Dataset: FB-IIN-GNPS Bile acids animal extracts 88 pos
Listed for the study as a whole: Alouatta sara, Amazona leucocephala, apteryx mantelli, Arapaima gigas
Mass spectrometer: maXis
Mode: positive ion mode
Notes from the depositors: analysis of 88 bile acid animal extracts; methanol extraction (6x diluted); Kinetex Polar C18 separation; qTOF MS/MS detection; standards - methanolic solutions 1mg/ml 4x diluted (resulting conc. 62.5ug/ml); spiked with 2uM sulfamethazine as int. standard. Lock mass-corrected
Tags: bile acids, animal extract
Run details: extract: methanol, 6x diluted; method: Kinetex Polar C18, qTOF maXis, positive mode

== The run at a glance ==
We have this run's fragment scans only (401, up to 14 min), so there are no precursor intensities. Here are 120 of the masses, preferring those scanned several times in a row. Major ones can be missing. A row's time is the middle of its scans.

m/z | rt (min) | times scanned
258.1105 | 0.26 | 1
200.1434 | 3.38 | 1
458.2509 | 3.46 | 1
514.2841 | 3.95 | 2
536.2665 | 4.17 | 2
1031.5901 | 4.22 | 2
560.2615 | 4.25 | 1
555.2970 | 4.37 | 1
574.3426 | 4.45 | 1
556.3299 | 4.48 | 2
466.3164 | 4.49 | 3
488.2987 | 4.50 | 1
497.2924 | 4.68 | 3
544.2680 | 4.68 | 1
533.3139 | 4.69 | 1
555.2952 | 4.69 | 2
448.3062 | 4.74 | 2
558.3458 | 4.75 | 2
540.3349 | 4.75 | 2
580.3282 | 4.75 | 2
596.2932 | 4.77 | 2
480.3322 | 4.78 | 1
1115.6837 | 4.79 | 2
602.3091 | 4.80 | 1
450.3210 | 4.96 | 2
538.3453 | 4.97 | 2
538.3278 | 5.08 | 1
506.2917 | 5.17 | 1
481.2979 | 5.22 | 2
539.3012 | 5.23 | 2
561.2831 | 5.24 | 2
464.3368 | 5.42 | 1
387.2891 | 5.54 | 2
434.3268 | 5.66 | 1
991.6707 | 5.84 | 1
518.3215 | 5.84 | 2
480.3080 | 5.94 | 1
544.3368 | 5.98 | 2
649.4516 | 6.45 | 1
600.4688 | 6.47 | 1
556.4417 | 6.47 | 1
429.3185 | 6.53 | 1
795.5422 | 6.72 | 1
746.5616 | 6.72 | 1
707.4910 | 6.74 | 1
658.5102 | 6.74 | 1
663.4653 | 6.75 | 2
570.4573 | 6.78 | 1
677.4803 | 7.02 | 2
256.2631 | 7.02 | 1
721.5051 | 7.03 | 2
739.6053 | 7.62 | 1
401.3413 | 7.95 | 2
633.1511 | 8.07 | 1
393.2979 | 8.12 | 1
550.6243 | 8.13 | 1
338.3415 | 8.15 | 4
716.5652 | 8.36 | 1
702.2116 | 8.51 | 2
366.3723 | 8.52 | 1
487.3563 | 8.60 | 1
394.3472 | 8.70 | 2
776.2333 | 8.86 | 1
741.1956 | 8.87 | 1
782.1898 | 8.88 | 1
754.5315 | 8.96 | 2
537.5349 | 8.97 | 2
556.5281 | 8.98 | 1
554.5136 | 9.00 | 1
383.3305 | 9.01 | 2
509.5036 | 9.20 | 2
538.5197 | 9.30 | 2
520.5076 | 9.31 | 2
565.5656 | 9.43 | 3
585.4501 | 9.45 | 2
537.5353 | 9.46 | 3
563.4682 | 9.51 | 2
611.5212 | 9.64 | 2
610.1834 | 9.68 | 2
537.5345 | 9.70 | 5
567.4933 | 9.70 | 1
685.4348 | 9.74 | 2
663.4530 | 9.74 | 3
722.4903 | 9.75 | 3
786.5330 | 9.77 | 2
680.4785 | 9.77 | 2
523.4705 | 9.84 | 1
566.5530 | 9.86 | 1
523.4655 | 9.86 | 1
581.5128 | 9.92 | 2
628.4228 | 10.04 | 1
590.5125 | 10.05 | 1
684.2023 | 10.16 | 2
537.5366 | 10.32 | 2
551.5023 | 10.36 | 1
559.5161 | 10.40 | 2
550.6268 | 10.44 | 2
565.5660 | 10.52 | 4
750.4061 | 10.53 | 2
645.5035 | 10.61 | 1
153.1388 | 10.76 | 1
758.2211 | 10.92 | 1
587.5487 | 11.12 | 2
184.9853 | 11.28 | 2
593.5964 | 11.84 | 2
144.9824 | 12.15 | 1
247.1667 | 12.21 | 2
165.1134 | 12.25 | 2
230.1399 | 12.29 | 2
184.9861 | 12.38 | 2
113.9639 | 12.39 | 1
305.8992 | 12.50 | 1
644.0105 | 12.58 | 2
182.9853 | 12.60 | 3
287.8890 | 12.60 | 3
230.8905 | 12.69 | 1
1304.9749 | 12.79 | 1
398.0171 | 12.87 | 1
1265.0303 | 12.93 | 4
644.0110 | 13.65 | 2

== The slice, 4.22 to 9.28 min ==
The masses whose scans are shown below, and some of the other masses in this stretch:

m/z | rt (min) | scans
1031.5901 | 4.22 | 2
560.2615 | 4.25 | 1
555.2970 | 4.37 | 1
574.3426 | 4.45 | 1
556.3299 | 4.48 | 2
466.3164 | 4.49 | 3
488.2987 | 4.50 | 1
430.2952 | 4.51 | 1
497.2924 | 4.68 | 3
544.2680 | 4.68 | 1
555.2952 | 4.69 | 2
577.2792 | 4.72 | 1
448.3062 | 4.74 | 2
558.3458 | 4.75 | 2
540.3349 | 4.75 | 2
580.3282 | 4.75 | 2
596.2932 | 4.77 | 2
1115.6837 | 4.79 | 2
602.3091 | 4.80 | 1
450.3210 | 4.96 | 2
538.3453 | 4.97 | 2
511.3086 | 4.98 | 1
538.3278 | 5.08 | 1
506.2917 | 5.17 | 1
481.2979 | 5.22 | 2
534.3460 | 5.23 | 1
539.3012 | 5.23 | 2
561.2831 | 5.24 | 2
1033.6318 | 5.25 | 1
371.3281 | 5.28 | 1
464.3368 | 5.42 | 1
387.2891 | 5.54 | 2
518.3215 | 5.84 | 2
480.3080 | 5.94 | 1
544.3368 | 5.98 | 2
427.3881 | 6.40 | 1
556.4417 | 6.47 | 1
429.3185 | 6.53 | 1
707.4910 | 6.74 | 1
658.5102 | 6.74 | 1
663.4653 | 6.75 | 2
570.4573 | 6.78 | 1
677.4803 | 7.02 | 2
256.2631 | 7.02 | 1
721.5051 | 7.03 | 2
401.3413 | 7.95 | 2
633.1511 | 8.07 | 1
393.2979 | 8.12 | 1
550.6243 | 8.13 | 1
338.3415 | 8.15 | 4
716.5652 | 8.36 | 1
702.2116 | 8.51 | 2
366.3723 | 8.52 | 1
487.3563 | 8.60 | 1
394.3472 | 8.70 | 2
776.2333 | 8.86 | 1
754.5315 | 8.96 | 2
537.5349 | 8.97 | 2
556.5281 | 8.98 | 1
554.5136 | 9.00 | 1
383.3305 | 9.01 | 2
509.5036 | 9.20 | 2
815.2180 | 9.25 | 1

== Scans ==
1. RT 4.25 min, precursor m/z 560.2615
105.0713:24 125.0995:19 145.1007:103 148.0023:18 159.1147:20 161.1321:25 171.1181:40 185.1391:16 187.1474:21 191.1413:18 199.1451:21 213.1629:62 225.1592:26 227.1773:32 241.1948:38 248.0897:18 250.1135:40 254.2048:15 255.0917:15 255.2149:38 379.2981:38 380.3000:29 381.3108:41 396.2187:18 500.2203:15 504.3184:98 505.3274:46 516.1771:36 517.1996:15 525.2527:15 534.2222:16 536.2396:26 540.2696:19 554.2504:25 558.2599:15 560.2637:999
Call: Fragments with one fitting formula: 161.1321 C12H17+, 145.1007 C11H13+. No confident formula. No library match.

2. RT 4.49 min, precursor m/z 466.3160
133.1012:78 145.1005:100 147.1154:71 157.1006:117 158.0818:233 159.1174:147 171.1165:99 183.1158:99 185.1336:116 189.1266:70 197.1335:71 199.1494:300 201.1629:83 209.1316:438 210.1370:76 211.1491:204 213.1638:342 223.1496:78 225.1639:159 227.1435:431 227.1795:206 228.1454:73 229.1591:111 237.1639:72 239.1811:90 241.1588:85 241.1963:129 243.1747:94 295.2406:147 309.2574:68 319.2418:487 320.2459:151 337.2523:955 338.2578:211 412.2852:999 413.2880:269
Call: [M+H]+ of glycocholic acid (C26H43NO6); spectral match. CC(CCC(=O)NCC(=O)O)C1CCC2C3C(O)CC4CC(O)CCC4(C)C3CC(O)C12C. Compound class: Lipids and lipid-like molecules > Steroids and steroid derivatives.
Peak formulas, by exact mass:
133.1012: C10H13+
145.1005: C11H13+
157.1006: C12H13+
158.0818: C7H12NO3+
159.1174: C12H15+
171.1165: C13H15+
183.1158: C14H15+
201.1629: C15H21+
209.1316: C16H17+
213.1638: C16H21+
225.1639: C17H21+
227.1435: C16H19O+
227.1795: C17H23+
229.1591: C16H21O+
237.1639: C18H21+
241.1588: C17H21O+
243.1747: C17H23O+
319.2418: C24H31+
337.2523: C24H33O+
412.2852: C26H38NO3+ loss of 3 H2O

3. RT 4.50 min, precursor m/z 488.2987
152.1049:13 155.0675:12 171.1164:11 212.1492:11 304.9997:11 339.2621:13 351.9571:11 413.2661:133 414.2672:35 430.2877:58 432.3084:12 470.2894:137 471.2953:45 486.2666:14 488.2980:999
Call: Comes out with scan 2, and the two masses fit one molecule, C26H43NO6, as [M+H]+ there and [M+Na]+ here. The ion is then C26H43NNaO6+.

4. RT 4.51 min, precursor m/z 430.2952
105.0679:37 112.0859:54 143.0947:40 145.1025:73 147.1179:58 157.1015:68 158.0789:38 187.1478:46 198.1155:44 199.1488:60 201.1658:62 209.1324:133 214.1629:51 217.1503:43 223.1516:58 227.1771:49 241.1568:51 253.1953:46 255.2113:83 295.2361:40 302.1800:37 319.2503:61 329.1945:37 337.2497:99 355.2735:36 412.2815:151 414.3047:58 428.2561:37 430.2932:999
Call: Comes out with scan 2, and together they fit one molecule, C26H43NO6, as [M+H]+ there and [M+H-2H2O]+ here. That would make the ion C26H40NO4+.

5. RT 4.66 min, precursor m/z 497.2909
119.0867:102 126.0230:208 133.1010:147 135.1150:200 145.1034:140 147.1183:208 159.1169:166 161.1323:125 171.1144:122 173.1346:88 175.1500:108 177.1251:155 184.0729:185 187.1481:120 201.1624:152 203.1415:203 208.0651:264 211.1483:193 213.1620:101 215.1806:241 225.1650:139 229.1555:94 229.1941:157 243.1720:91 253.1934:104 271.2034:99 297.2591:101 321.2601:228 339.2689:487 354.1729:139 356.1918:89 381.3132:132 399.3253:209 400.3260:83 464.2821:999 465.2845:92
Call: Best ion formula, uncertain: C27H45O6S+. A better scan would help confirm this.

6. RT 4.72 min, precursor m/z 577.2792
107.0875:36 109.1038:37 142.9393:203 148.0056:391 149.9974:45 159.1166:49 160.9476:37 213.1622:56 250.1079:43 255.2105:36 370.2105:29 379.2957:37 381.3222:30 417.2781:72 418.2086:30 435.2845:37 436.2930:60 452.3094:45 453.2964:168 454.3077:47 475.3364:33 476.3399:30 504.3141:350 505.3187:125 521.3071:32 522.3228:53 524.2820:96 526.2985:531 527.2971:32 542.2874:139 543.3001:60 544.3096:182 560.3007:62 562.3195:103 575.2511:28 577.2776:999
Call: Fragments with one fitting formula: 159.1166 C12H15+. No confident formula. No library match.

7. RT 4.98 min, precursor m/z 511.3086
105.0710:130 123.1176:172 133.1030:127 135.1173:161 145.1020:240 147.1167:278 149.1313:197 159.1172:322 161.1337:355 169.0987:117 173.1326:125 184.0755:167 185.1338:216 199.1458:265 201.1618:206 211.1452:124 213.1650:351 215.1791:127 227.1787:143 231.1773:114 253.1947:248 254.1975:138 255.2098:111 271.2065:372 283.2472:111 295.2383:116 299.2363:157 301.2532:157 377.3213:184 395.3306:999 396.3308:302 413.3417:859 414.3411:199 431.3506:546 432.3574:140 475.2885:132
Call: Losses from the precursor: 2 H2O to 475.2885, SO3 to 431.3506. Fragments with one fitting formula: 173.1326 C13H17+, 159.1172 C12H15+, 147.1167 C11H15+, 135.1173 C10H15+. No confident formula. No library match.

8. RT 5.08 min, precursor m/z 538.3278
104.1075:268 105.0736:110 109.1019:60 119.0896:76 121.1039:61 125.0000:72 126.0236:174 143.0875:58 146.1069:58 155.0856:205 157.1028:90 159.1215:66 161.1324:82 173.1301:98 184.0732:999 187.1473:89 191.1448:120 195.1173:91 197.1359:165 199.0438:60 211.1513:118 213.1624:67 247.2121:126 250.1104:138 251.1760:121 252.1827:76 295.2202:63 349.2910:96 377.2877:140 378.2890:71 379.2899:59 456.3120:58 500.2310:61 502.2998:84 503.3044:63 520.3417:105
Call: Fragments with one fitting formula: 161.1324 C12H17+, 155.0856 C12H11+, 104.1075 C5H14NO+. No confident formula. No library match.

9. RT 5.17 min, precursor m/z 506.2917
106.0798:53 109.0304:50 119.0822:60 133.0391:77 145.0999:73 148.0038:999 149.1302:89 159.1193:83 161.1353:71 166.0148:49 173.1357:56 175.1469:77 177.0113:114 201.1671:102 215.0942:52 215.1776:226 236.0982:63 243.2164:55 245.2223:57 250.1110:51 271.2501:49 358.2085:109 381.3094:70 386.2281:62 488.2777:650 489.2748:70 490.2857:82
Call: [M+Na]+ of C26H45NO5S; probably Taurolithocholic acid, CC(CCC(=O)NCCS(=O)(=O)O)C1CCC2C3CCC4CC(O)CCC4(C)C3CCC12C or a near isomer. (p = 0.76). Likely class: Steroids and steroid derivatives.
Peak formulas, by exact mass:
159.1193: C9H19S+
161.1353: C9H21S+
173.1357: C10H21S+
201.1671: C12H25S+
250.1110: C10H20NO4S+

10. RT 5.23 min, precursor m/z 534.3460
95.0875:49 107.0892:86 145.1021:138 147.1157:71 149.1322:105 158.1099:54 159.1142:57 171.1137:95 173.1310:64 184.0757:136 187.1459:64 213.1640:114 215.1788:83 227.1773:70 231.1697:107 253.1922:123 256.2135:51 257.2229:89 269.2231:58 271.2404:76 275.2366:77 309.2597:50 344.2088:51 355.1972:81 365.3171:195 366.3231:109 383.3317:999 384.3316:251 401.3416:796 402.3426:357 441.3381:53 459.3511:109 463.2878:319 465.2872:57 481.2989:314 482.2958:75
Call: Best ion formula, uncertain: C27H52NO7S+. This ion alone may not settle the call.

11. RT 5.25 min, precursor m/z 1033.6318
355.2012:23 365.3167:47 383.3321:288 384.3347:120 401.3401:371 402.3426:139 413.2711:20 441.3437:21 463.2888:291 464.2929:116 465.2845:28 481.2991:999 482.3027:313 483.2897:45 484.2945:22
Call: Best ion formula, uncertain: C54H97O14S2+. (p = 0.83). Likely class: Steroids and steroid derivatives.
Peak formulas, by exact mass:
383.3321: C27H43O+
401.3401: C27H45O2+
483.2897: C33H39O3+

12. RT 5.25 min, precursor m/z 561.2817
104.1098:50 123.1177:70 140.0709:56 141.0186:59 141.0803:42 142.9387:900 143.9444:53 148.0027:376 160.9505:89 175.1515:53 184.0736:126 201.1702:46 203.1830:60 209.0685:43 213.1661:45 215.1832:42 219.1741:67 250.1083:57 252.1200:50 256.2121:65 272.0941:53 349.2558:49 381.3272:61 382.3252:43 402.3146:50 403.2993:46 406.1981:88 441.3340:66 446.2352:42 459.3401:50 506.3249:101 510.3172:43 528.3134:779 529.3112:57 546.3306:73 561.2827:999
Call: Fragments with one fitting formula: 141.0186 C6H5O4+, 140.0709 C7H10NO2+. No confident formula. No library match.

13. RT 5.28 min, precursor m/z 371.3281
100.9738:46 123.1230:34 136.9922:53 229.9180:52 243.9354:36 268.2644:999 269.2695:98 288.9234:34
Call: Best ion formula, uncertain: C21H43N2O3+. A better scan would help confirm this. (p = 0.74).
Peak formulas, by exact mass:
268.2644: C17H34NO+

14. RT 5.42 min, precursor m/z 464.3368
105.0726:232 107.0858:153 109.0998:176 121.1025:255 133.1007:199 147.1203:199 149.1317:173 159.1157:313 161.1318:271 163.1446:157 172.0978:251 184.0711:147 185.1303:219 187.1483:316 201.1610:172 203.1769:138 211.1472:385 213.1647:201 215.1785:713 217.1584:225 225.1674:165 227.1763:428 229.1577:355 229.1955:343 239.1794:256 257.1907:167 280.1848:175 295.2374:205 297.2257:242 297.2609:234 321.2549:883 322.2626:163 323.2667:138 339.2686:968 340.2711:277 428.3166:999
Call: [M+H]+ of C27H45NO5: Ala-DCA, CC(NC(=O)CCC(C)C1CCC2C3CCC4CC(O)CCC4(C)C3CC(O)C12C)C(=O)O, or an isomer much like it.

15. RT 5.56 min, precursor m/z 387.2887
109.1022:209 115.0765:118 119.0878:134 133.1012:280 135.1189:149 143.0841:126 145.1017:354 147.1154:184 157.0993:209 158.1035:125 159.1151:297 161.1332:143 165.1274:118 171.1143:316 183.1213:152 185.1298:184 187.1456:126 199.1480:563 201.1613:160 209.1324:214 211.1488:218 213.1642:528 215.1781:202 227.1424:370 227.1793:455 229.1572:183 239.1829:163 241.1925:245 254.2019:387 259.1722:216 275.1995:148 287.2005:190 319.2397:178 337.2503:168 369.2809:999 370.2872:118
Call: Ion formula C25H39O3+; adduct and structure open.

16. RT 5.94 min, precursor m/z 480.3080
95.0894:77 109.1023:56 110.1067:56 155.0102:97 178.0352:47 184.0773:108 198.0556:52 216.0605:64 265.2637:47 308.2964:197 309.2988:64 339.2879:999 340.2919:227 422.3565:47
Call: Ion formula C23H47NO7P+; adduct and structure open. A better scan would help confirm this.

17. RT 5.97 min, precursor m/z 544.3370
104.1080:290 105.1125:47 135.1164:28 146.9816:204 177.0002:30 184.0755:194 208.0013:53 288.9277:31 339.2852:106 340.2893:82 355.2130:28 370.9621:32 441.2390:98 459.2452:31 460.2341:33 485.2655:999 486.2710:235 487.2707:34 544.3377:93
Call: Ion formula C26H52NNaO7P+; adduct and structure open.

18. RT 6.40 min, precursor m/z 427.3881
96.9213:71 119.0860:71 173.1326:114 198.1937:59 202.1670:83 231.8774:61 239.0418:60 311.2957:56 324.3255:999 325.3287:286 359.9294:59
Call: Fragments with one fitting formula: 173.1326 C13H17+, 119.0860 C9H11+. Ranked ion formulas (unconfirmed): C25H51N2O3+, score 0.27. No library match.

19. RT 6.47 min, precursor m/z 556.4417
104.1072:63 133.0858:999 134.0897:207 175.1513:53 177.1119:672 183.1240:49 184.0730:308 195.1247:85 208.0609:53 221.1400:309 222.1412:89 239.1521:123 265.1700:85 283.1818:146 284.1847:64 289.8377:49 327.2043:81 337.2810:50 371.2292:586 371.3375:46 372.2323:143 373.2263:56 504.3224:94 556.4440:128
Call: Fragments with one fitting formula: 133.0858 C6H13O3+, 104.1072 C5H14NO+. No confident formula. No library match.

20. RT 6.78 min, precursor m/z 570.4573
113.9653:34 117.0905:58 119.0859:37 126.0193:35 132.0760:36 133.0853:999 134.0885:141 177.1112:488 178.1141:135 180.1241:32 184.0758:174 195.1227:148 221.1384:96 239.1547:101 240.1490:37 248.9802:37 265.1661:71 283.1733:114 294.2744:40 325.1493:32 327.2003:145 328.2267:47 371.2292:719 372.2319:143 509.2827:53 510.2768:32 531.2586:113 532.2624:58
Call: Likely formula C29H60O9 ([M+NH4]+, ion C29H64NO9+). (p = 0.88).
Peak formulas, by exact mass:
117.0905: C6H13O2+
133.0853: C6H13O3+
177.1112: C8H17O4+
195.1227: C8H19O5+
221.1384: C10H21O5+
327.2003: C14H31O8+
Possible structures for C29H60O9 [M+NH4]+ (probability):
CCCCCCCCCCCC(C)OCCOCCOCCOCCOCCOCCOCCOCCO: 0.27
CCCCCCCCCCCCCOCCOCCOCCOCCOCCOCCOCCOCCO: 0.18
something else: 0.55

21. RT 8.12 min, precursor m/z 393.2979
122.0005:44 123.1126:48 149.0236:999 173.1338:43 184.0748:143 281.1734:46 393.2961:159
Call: Best ion formula, uncertain: C22H42NaO4+. A better scan would help confirm this.

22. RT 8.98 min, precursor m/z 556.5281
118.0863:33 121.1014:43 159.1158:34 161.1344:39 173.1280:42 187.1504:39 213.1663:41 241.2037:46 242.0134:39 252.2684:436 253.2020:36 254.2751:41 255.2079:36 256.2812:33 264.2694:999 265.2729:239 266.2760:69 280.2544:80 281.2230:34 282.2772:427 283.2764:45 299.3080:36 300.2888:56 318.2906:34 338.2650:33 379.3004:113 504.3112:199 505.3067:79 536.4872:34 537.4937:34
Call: A weak lead: Cer 34:0;O3, C34H69NO4, [M+H]+. (p = 0.53).
Peak formulas, by exact mass:
121.1014: C9H13+
252.2684: C17H34N+
264.2694: C18H34N+
300.2888: C18H38NO2+

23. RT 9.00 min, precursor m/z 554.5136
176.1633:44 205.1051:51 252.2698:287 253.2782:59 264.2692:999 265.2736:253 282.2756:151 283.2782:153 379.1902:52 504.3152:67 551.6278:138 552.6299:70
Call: Likely formula C34H67NO4 ([M+H]+, ion C34H68NO4+). A better scan would help confirm this. (p = 0.91).
Peak formulas, by exact mass:
264.2692: C18H34N+

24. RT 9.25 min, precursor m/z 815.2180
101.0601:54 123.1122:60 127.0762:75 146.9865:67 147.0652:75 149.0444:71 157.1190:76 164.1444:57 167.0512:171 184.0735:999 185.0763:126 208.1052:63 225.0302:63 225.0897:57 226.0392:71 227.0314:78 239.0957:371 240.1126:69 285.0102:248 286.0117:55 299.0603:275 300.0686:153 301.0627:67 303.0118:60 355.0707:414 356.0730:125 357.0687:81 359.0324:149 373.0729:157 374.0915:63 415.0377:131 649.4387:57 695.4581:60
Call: Fragments with one fitting formula: 149.0444 C5H9O5+, 147.0652 C6H11O4+, 101.0601 C5H9O2+. No confident formula. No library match.

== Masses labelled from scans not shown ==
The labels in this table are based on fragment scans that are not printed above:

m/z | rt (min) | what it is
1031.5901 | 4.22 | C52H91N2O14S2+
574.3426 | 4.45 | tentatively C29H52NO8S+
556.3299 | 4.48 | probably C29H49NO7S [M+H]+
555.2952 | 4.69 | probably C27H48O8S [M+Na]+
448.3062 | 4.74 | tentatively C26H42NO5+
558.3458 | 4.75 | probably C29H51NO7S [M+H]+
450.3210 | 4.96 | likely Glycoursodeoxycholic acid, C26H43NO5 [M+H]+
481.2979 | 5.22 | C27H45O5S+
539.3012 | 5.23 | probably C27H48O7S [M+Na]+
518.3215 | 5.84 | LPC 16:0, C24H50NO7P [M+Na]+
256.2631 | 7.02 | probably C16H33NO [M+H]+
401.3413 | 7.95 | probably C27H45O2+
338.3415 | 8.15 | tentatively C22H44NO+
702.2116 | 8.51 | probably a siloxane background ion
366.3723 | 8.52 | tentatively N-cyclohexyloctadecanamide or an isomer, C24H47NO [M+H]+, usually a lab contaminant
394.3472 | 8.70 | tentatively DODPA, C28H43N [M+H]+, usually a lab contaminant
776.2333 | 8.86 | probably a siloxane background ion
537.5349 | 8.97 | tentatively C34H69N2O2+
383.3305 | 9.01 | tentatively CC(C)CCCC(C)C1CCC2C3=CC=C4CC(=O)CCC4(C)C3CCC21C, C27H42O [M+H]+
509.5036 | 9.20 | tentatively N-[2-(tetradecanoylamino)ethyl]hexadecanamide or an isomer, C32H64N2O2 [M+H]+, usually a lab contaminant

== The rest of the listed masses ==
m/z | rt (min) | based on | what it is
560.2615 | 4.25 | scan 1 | no label
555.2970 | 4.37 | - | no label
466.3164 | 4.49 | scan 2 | putatively glycocholic acid, C26H43NO6 [M+H]+
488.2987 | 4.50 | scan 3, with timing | probably [M+Na]+ of the molecule that gives 466.3164 (putatively glycocholic acid)
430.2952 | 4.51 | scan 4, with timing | probably [M+H-2H2O]+ of the molecule that gives 466.3164 (putatively glycocholic acid)
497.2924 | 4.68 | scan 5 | tentatively C27H45O6S+
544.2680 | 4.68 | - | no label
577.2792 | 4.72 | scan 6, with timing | probably [M+2Na-H]+ of the molecule that gives 555.2952 (C27H48O8S)
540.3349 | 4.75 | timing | probably [M+H-H2O]+ of the molecule that gives 558.3458 (C29H51NO7S)
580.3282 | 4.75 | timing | probably [M+Na]+ of the molecule that gives 558.3458 (C29H51NO7S)
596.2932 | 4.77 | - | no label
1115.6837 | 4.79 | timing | probably [2M+H]+ of the molecule that gives 558.3458 (C29H51NO7S)
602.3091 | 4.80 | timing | probably [M+2Na-H]+ of the molecule that gives 558.3458 (C29H51NO7S)
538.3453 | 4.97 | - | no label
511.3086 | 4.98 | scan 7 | no label
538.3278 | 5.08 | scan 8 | no label
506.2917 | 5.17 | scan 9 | likely Taurolithocholic acid or an isomer, C26H45NO5S [M+Na]+
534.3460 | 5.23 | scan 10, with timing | probably [M+NH4]+ of the molecule that gives 539.3012 (C27H48O7S)
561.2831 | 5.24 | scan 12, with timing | probably [M+2Na-H]+ of the molecule that gives 539.3012 (C27H48O7S)
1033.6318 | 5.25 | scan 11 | tentatively C54H97O14S2+
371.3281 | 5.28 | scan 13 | tentatively C21H43N2O3+
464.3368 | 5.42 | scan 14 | likely Ala-DCA or an isomer, C27H45NO5 [M+H]+
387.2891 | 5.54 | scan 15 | probably C25H39O3+
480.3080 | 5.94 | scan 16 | probably C23H47NO7P+
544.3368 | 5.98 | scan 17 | probably C26H52NNaO7P+
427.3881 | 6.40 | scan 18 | no label
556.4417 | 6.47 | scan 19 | no label
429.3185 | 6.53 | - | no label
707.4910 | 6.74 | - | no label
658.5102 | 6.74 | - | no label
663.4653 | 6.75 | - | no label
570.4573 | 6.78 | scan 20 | probably C29H60O9 [M+NH4]+
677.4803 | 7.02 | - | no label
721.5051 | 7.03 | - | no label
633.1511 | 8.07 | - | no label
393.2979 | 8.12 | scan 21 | tentatively C22H42NaO4+
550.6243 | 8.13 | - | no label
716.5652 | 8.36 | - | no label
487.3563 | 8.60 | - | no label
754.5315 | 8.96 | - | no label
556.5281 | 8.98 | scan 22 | tentatively Cer 34:0;O3, C34H69NO4 [M+H]+
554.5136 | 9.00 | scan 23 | probably C34H67NO4 [M+H]+
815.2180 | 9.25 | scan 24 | no label

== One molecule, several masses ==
- At 4.49 min, 3 masses probably come from one molecule, putatively glycocholic acid (C26H43NO6): 466.3164 [M+H]+, 488.2987 [M+Na]+ and 430.2952 [M+H-2H2O]+.
- At 4.69 min, 2 masses probably come from one molecule, C27H48O8S: 555.2952 [M+Na]+ and 577.2792 [M+2Na-H]+.
- At 4.75 min, 5 masses probably come from one molecule, C29H51NO7S: 558.3458 [M+H]+, 580.3282 [M+Na]+, 540.3349 [M+H-H2O]+, 602.3091 [M+2Na-H]+ and 1115.6837 [2M+H]+.
- At 5.23 min, 3 masses probably come from one molecule, C27H48O7S: 539.3012 [M+Na]+, 534.3460 [M+NH4]+ and 561.2831 [M+2Na-H]+.